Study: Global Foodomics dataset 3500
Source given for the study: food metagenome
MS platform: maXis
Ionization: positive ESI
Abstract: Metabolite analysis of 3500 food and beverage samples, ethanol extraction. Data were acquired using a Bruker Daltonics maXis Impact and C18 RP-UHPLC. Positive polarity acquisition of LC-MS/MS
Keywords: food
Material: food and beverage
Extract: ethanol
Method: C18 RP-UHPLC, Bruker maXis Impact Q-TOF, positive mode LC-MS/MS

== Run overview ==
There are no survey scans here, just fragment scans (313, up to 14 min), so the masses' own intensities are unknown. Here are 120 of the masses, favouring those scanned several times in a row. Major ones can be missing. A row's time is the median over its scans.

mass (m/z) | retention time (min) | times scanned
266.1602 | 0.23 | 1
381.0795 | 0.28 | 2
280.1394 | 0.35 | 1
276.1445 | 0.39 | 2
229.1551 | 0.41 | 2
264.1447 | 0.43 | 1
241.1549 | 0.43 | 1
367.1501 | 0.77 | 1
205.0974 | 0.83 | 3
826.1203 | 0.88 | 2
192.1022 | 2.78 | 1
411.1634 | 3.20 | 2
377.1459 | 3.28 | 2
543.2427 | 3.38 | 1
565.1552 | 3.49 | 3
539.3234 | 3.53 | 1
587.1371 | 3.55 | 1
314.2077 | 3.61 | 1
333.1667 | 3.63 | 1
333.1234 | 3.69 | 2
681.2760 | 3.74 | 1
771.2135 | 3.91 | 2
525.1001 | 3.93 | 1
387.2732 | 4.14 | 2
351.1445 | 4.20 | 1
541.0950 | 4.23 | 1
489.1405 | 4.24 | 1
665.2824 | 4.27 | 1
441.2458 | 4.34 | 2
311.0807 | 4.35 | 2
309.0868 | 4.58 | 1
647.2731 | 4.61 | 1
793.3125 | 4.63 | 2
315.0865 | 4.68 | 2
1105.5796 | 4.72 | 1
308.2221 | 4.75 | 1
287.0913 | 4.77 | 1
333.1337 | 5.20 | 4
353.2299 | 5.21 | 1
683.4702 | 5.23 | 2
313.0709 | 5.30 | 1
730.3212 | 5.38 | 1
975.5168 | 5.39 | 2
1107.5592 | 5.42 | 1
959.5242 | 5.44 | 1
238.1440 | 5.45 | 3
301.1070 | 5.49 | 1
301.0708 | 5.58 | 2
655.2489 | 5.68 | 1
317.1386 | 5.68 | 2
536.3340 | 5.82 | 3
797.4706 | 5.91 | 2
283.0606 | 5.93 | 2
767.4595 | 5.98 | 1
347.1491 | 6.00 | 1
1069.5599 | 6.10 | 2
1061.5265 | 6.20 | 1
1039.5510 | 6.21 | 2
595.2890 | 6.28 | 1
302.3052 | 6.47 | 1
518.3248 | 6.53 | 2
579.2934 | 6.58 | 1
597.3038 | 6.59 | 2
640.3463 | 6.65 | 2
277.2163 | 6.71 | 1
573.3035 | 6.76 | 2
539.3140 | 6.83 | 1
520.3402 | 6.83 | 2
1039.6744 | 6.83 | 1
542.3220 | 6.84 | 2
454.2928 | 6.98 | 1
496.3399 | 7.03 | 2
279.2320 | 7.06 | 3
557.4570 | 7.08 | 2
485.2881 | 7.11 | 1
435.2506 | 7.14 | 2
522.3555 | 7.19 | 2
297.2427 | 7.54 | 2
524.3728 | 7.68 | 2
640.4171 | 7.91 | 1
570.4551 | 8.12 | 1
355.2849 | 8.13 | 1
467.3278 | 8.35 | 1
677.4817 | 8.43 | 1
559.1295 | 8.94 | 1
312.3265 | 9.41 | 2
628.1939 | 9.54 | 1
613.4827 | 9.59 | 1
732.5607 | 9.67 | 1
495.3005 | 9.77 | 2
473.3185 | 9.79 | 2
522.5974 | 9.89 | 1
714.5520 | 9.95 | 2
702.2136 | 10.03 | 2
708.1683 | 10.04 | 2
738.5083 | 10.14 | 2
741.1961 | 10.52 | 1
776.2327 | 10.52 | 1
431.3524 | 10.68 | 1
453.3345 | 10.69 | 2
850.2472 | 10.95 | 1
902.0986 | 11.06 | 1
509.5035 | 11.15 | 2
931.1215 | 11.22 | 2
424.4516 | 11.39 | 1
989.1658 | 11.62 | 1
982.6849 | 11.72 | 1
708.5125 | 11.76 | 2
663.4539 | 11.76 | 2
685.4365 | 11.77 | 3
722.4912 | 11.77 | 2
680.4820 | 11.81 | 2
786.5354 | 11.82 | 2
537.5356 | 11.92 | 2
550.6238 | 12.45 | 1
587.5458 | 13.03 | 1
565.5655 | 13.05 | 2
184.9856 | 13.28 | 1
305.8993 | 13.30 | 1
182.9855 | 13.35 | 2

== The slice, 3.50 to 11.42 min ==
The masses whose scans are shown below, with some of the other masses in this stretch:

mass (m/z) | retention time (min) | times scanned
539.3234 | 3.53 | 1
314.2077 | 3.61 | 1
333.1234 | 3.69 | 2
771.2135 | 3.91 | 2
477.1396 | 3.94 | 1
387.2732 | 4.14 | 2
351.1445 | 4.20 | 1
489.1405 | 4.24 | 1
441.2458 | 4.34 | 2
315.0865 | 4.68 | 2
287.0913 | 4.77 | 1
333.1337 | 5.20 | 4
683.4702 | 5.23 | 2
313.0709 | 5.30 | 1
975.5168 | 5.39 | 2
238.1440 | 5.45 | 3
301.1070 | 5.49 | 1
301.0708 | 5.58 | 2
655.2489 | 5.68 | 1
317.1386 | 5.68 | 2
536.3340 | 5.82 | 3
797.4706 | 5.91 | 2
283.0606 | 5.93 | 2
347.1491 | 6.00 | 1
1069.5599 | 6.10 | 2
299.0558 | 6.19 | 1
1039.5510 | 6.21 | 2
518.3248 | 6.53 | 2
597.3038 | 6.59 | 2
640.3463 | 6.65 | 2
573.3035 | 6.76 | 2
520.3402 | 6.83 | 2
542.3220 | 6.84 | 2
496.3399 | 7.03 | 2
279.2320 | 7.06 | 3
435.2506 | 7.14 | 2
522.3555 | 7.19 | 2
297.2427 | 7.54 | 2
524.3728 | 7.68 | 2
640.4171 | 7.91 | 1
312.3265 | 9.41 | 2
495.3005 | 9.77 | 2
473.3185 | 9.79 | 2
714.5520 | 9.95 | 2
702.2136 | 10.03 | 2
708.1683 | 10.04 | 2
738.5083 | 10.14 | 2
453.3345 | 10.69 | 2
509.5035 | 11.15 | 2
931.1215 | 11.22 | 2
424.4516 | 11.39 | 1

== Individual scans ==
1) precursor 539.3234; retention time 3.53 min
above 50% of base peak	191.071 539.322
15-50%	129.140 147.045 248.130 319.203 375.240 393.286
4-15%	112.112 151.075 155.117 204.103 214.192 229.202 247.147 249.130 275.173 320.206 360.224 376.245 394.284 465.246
Ion C30H43N4O5+, likely [M+H]+ of C30H42N4O5; structure open.
Chance of each structure for C30H42N4O5 [M+H]+: COc1ccc(C=CC(=O)N2CCCCNCCCNC(c3ccc(O)cc3)CC(=O)NCCC2)cc1OC (in silico), p=0.13; other, p=0.87
Peaks: 539.322 C30H43N4O5+ precursor; 394.284 C22H38N2O4+•; 393.286 C21H37N4O3+; 375.240 C20H31N4O3+; 319.203 C18H27N2O3+; 229.202 C11H25N4O+; 214.192 C11H24N3O+; 204.103 C12H14NO2+; 191.071 C11H11O3+; 151.075 C9H11O2+; 147.045 C9H7O2+; 112.112 C7H14N+

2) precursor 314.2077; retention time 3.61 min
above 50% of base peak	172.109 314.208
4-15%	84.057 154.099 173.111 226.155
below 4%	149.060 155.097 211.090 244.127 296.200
Tentatively CC(C)=CCCC(C(=O)O)C1CN(CC(O)CCO)C(=N)N1 (C15H27N3O4, [M+H]+).
Chance of each structure for C15H27N3O4 [M+H]+: CC(C)=CCCC(C(=O)O)C1CN(CC(O)CCO)C(=N)N1, p=0.54; other, p=0.46
Peaks: 314.208 C15H28N3O4+ precursor; 226.155 C11H20N3O2+ loss of C4H8O2; 172.109 C7H14N3O2+; 154.099 C7H12N3O+; 84.057 C3H6N3+

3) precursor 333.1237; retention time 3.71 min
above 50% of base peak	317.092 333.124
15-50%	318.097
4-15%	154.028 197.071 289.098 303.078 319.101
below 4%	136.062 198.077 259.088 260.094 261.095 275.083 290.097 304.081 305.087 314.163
Ion C20H17N2O3+, likely [M+H]+ of C20H16N2O3; structure open.
Peaks: 333.124 C20H17N2O3+ precursor; 317.092 C19H13N2O3+ loss of CH4; 303.078 C18H11N2O3+ loss of C2H6; 289.098 C18H13N2O2+ loss of C2H4O; 197.071 C12H9N2O+

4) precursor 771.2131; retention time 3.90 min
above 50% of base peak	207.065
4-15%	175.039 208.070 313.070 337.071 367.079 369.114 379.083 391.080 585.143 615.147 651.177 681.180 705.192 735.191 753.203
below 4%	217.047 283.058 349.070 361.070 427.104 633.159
Ion formula C37H39O18+; adduct and structure open.
Peaks: 753.203 C37H37O17+ loss of H2O; 735.191 C37H35O16+ loss of 2 H2O; 379.083 C21H15O7+; 369.114 C24H17O4+; 337.071 C19H13O6+; 207.065 C11H11O4+; 175.039 C10H7O3+

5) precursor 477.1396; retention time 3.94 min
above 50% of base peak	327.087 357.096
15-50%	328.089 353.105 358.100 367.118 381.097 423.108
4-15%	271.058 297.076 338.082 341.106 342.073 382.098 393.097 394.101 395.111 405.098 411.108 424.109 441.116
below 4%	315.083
[M+H]+ of C23H24O11; probably COc1cc(-c2cc(=O)c3c(O)c(C4OC(CO)C(O)C(O)C4O)c(OC)cc3o2)ccc1O or a near isomer.
Peaks: 423.108 C23H19O8+ loss of 3 H2O; 411.108 C22H19O8+; 405.098 C23H17O7+; 393.097 C22H17O7+; 381.097 C21H17O7+; 367.118 C21H19O6+; 357.096 C19H17O7+; 327.087 C18H15O6+; 297.076 C17H13O5+

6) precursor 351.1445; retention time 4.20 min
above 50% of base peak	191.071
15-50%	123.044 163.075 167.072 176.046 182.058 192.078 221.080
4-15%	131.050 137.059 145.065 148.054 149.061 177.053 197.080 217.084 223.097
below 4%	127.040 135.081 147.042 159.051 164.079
Ion C18H23O7+, likely [M+H]+ of C18H22O7; structure open.
Peaks: 223.097 C12H15O4+; 197.080 C10H13O4+; 192.078 C11H12O3+•; 191.071 C11H11O3+; 182.058 C9H10O4+•; 163.075 C10H11O2+; 145.065 C10H9O+; 137.059 C8H9O2+; 131.050 C9H7O+; 123.044 C7H7O2+

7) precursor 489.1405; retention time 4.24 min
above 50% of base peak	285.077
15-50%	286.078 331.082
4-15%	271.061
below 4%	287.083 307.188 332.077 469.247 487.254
Ion C24H25O11+, likely [M+H]+ of C24H24O11; structure open.
Chance of each structure for C24H24O11 [M+H]+: Acetylglycitin, COc1cc2c(=O)c(-c3ccc(O)cc3)coc2cc1OC1OC(COC(C)=O)C(O)C(O)C1O, p=0.09; COc1ccc(-c2cc(=O)c3c(O)cc(OC4OC(COC(C)=O)C(O)C(O)C4O)cc3o2)cc1, p=0.05; other, p=0.86
Peaks: 331.082 C17H15O7+; 285.077 C16H13O5+; 271.061 C15H11O5+

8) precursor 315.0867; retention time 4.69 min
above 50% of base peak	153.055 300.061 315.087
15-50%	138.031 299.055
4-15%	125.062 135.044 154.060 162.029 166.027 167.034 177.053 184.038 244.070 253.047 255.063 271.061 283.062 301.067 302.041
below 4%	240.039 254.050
Ion formula C17H15O6+; adduct and structure open.
Peaks: 315.087 C17H15O6+ precursor; 299.055 C16H11O6+ loss of CH4; 271.061 C15H11O5+ loss of C2H4O; 167.034 C8H7O4+; 153.055 C8H9O3+; 138.031 C7H6O3+•; 135.044 C8H7O2+

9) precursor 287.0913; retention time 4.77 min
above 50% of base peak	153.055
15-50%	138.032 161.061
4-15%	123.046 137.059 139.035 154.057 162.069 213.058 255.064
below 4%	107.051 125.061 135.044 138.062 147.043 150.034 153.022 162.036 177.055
Ion C16H15O5+, likely [M+H]+ of C16H14O5; structure open. A better scan would help confirm this.
Peaks: 161.061 C10H9O2+; 153.055 C8H9O3+; 138.032 C7H6O3+•

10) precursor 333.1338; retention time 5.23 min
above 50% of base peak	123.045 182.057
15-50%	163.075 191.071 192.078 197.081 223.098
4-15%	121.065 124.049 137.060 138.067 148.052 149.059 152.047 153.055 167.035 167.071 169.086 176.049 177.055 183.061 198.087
[M+H]+ of C18H20O6; a weak lead is COc1cc(C2COc3cc(O)ccc3C2)c(O)c(OC)c1OC or something close to it. Likely class: Isoflavonoids.
Chance of each structure for C18H20O6 [M+H]+: COc1cc(C2COc3cc(O)ccc3C2)c(O)c(OC)c1OC, p=0.10; 5'-Hydroxy-3'-methoxysativan, COc1c(O)cc(C2COc3cc(O)ccc3C2)c(OC)c1OC, p=0.08; Lonchocarpan, COc1cc(O)c(OC)c(OC)c1C1COc2cc(O)ccc2C1, p=0.08; COc1cc(O)c(C2COc3cc(O)ccc3C2)c(OC)c1OC (in silico), p=0.03; other, p=0.71
Peaks: 197.081 C10H13O4+; 192.078 C11H12O3+•; 191.071 C11H11O3+; 182.057 C9H10O4+•; 169.086 C9H13O3+; 167.071 C9H11O3+; 167.035 C8H7O4+; 163.075 C10H11O2+; 153.055 C8H9O3+; 149.059 C9H9O2+; 148.052 C9H8O2+•; 137.060 C8H9O2+; 123.045 C7H7O2+; 121.065 C8H9O+

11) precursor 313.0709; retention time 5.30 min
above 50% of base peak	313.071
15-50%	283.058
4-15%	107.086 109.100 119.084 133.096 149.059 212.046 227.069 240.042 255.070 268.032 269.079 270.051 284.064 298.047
Ion formula C17H13O6+; adduct and structure open. A better scan would help confirm this.

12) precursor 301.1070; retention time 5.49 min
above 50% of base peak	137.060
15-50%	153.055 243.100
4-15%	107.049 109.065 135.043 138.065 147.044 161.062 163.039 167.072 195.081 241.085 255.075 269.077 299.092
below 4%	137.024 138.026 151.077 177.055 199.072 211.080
Ion C17H17O5+, likely [M+H]+ of C17H16O5; structure open.
Chance of each structure for C17H16O5 [M+H]+: 4-Hydroxyhomopterocarpin, COc1ccc2c(c1)OC1c3ccc(OC)c(O)c3OCC21, p=0.06; 8-Hydroxy-3,9-dimethoxypterocarpan, COc1ccc2c(c1)OCC1c3cc(O)c(OC)cc3OC21, p=0.05; other, p=0.89
Peaks: 195.081 C14H11O+; 163.039 C9H7O3+; 153.055 C8H9O3+; 147.044 C9H7O2+; 137.060 C8H9O2+; 109.065 C7H9O+; 107.049 C7H7O+

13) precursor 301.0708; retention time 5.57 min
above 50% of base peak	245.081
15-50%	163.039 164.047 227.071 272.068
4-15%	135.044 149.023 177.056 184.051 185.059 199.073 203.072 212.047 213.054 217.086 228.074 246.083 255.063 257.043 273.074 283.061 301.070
Ion formula C16H13O6+; adduct and structure open.
Peaks: 301.070 C16H13O6+ precursor; 283.061 C16H11O5+ loss of H2O; 272.068 C15H12O5+•; 245.081 C14H13O4+ loss of C2O2; 227.071 C14H11O3+ loss of C2H2O3; 217.086 C13H13O3+ loss of C3O3; 177.056 C10H9O3+; 164.047 C9H8O3+•; 163.039 C9H7O3+; 135.044 C8H7O2+

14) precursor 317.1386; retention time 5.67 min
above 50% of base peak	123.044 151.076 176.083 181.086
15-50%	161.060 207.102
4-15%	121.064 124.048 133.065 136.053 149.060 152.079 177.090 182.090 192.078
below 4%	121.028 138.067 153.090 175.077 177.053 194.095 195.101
Ion C18H21O5+, likely [M+H]+ of C18H20O5; structure open.
Chance of each structure for C18H20O5 [M+H]+: 7-Hydroxy-2',4',5'-trimethoxyisoflavan, COc1cc(OC)c(C2COc3cc(O)ccc3C2)cc1OC, p=0.36; COc1ccc(C2COc3cc(O)ccc3C2)c(OC)c1OC, p=0.15; other, p=0.49
Peaks: 207.102 C12H15O3+; 181.086 C10H13O3+; 176.083 C11H12O2+•; 161.060 C10H9O2+; 151.076 C9H11O2+; 149.060 C9H9O2+; 136.053 C8H8O2+•; 133.065 C9H9O+; 123.044 C7H7O2+

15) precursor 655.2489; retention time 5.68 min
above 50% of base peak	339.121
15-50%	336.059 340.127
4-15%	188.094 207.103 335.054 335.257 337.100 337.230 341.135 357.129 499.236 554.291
Ion C36H40NaO10+, likely [2M+Na]+ of C18H20O5; structure open. This ion alone may not settle the call.
Peaks: 357.129 C27H17O+; 339.121 C18H20NaO5+; 335.054 C17H12NaO6+

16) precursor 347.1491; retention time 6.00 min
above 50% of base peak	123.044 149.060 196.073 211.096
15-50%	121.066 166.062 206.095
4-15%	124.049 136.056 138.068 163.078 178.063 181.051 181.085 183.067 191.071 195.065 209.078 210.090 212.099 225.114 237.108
Ion C19H23O6+, likely [M+H]+ of C19H22O6; structure open. Likely class: Isoflavonoids.
Chance of each structure for C19H22O6 [M+H]+: COc1cc(C2COc3cc(O)ccc3C2)c(OC)c(OC)c1OC (in silico), p=0.15; COc1cc(OC)c(C2COc3cc(O)ccc3C2)c(OC)c1OC (in silico), p=0.03; other, p=0.82
Peaks: 211.096 C11H15O4+; 210.090 C11H14O4+•; 196.073 C10H12O4+•; 191.071 C11H11O3+; 166.062 C9H10O3+•; 149.060 C9H9O2+; 123.044 C7H7O2+; 121.066 C8H9O+

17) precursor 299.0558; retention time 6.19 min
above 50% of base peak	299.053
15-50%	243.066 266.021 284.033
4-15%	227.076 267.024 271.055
Formula candidates: C16H11O6+ 0.48. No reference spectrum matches.

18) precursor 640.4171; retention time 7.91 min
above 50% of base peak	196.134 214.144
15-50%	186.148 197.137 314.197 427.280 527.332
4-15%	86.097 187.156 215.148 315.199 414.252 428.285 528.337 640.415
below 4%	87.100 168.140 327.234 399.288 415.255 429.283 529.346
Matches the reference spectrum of Enniatin B. Formula C33H57N3O9, ion [M+H]+, structure C1(C(C)C)OC(=O)C(C(C)C)N(C)C(=O)C(C(C)C)OC(=O)C(C(C)C)N(C)C(=O)C(C(C)C)OC(=O)C(C(C)C)N(C)C1=O. (Organic acids and derivatives > Peptidomimetics).
Peaks: 640.415 C33H58N3O9+ precursor; 527.332 C27H47N2O8+; 427.280 C22H39N2O6+; 314.197 C16H28NO5+; 214.144 C11H20NO3+; 196.134 C11H18NO2+; 186.148 C10H20NO2+; 86.097 C5H12N+

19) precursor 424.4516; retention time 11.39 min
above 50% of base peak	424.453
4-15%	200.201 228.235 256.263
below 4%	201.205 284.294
Ion C28H58NO+, likely [M+H]+ of C28H57NO; structure open. Likely class: Fatty Acyls.
Chance of each structure for C28H57NO [M+H]+: N-hexadecyldodecanamide, CCCCCCCCCCCCCCCCNC(=O)CCCCCCCCCCC, p=0.46; N-dodecylhexadecanamide, CCCCCCCCCCCCCCCC(=O)NCCCCCCCCCCCC, p=0.14; N-octadecyldecanamide, CCCCCCCCCCCCCCCCCCNC(=O)CCCCCCCCC, p=0.07; N-octylicosanamide, CCCCCCCCCCCCCCCCCCCC(=O)NCCCCCCCC, p=0.04; N-tetradecyltetradecanamide, CCCCCCCCCCCCCCNC(=O)CCCCCCCCCCCCC, p=0.03; other, p=0.26
Peaks: 424.453 C28H58NO+ precursor; 284.294 C18H38NO+; 200.201 C12H26NO+

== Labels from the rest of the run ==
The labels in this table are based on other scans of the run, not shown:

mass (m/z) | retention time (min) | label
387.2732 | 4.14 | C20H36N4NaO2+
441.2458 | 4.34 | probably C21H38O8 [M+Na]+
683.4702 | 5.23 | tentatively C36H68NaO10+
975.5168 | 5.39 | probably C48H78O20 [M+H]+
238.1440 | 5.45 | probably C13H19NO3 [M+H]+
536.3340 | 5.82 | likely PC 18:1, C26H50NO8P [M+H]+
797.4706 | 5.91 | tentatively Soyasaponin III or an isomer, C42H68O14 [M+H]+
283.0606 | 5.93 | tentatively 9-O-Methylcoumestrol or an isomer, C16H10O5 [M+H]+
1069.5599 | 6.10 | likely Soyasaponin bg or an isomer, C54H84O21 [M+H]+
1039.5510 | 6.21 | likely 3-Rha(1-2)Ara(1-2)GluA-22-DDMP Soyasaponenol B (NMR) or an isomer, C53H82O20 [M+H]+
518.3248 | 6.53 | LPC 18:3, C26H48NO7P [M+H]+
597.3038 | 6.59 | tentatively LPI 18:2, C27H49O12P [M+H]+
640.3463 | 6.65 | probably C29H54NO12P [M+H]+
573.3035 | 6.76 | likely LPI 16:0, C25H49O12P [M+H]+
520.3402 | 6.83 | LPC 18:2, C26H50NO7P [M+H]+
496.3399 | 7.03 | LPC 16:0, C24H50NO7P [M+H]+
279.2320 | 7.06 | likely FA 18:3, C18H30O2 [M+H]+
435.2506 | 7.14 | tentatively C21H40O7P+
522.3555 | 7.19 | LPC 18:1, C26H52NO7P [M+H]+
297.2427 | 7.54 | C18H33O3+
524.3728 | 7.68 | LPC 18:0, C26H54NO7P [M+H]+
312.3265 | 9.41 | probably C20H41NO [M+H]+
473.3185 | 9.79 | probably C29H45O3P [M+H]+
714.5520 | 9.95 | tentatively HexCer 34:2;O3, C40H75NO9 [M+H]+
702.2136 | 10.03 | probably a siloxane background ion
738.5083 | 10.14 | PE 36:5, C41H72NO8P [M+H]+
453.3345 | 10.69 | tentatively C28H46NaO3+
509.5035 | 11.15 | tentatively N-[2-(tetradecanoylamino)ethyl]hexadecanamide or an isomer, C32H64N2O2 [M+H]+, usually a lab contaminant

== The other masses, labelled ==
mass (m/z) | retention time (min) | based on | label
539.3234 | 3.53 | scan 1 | probably C30H42N4O5 [M+H]+
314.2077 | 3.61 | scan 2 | tentatively CC(C)=CCCC(C(=O)O)C1CN(CC(O)CCO)C(=N)N1, C15H27N3O4 [M+H]+
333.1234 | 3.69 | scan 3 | probably C20H16N2O3 [M+H]+
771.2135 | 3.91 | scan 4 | C37H39O18+
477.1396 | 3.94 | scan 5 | likely COc1cc(-c2cc(=O)c3c(O)c(C4OC(CO)C(O)C(O)C4O)c(OC)cc3o2)ccc1O or an isomer, C23H24O11 [M+H]+
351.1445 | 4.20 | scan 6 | probably C18H22O7 [M+H]+
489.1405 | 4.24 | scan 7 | probably C24H24O11 [M+H]+
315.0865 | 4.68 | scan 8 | C17H15O6+
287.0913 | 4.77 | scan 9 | probably C16H14O5 [M+H]+
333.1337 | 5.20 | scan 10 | tentatively COc1cc(C2COc3cc(O)ccc3C2)c(O)c(OC)c1OC or an isomer, C18H20O6 [M+H]+
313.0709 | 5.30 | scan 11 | probably C17H13O6+
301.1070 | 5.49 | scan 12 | probably C17H16O5 [M+H]+
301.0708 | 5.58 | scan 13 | C16H13O6+
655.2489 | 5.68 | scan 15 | probably C18H20O5 [2M+Na]+
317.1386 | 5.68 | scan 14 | probably C18H20O5 [M+H]+
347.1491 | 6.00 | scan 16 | probably C19H22O6 [M+H]+
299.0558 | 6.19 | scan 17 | no label
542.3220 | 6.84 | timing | probably [M+Na]+ of the molecule that gives 520.3402 (LPC 18:2)
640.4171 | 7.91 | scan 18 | putatively Enniatin B, C33H57N3O9 [M+H]+
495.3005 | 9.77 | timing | probably [M+Na]+ of the molecule that gives 473.3185 (C29H45O3P)
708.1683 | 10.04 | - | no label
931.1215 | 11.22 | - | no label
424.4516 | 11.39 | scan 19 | probably C28H57NO [M+H]+

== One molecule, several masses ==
- At 6.83 min, 2 masses probably come from one molecule, LPC 18:2 (C26H50NO7P): 520.3402 [M+H]+ and 542.3220 [M+Na]+.
- At 9.79 min, 2 masses probably come from one molecule, C29H45O3P: 473.3185 [M+H]+ and 495.3005 [M+Na]+.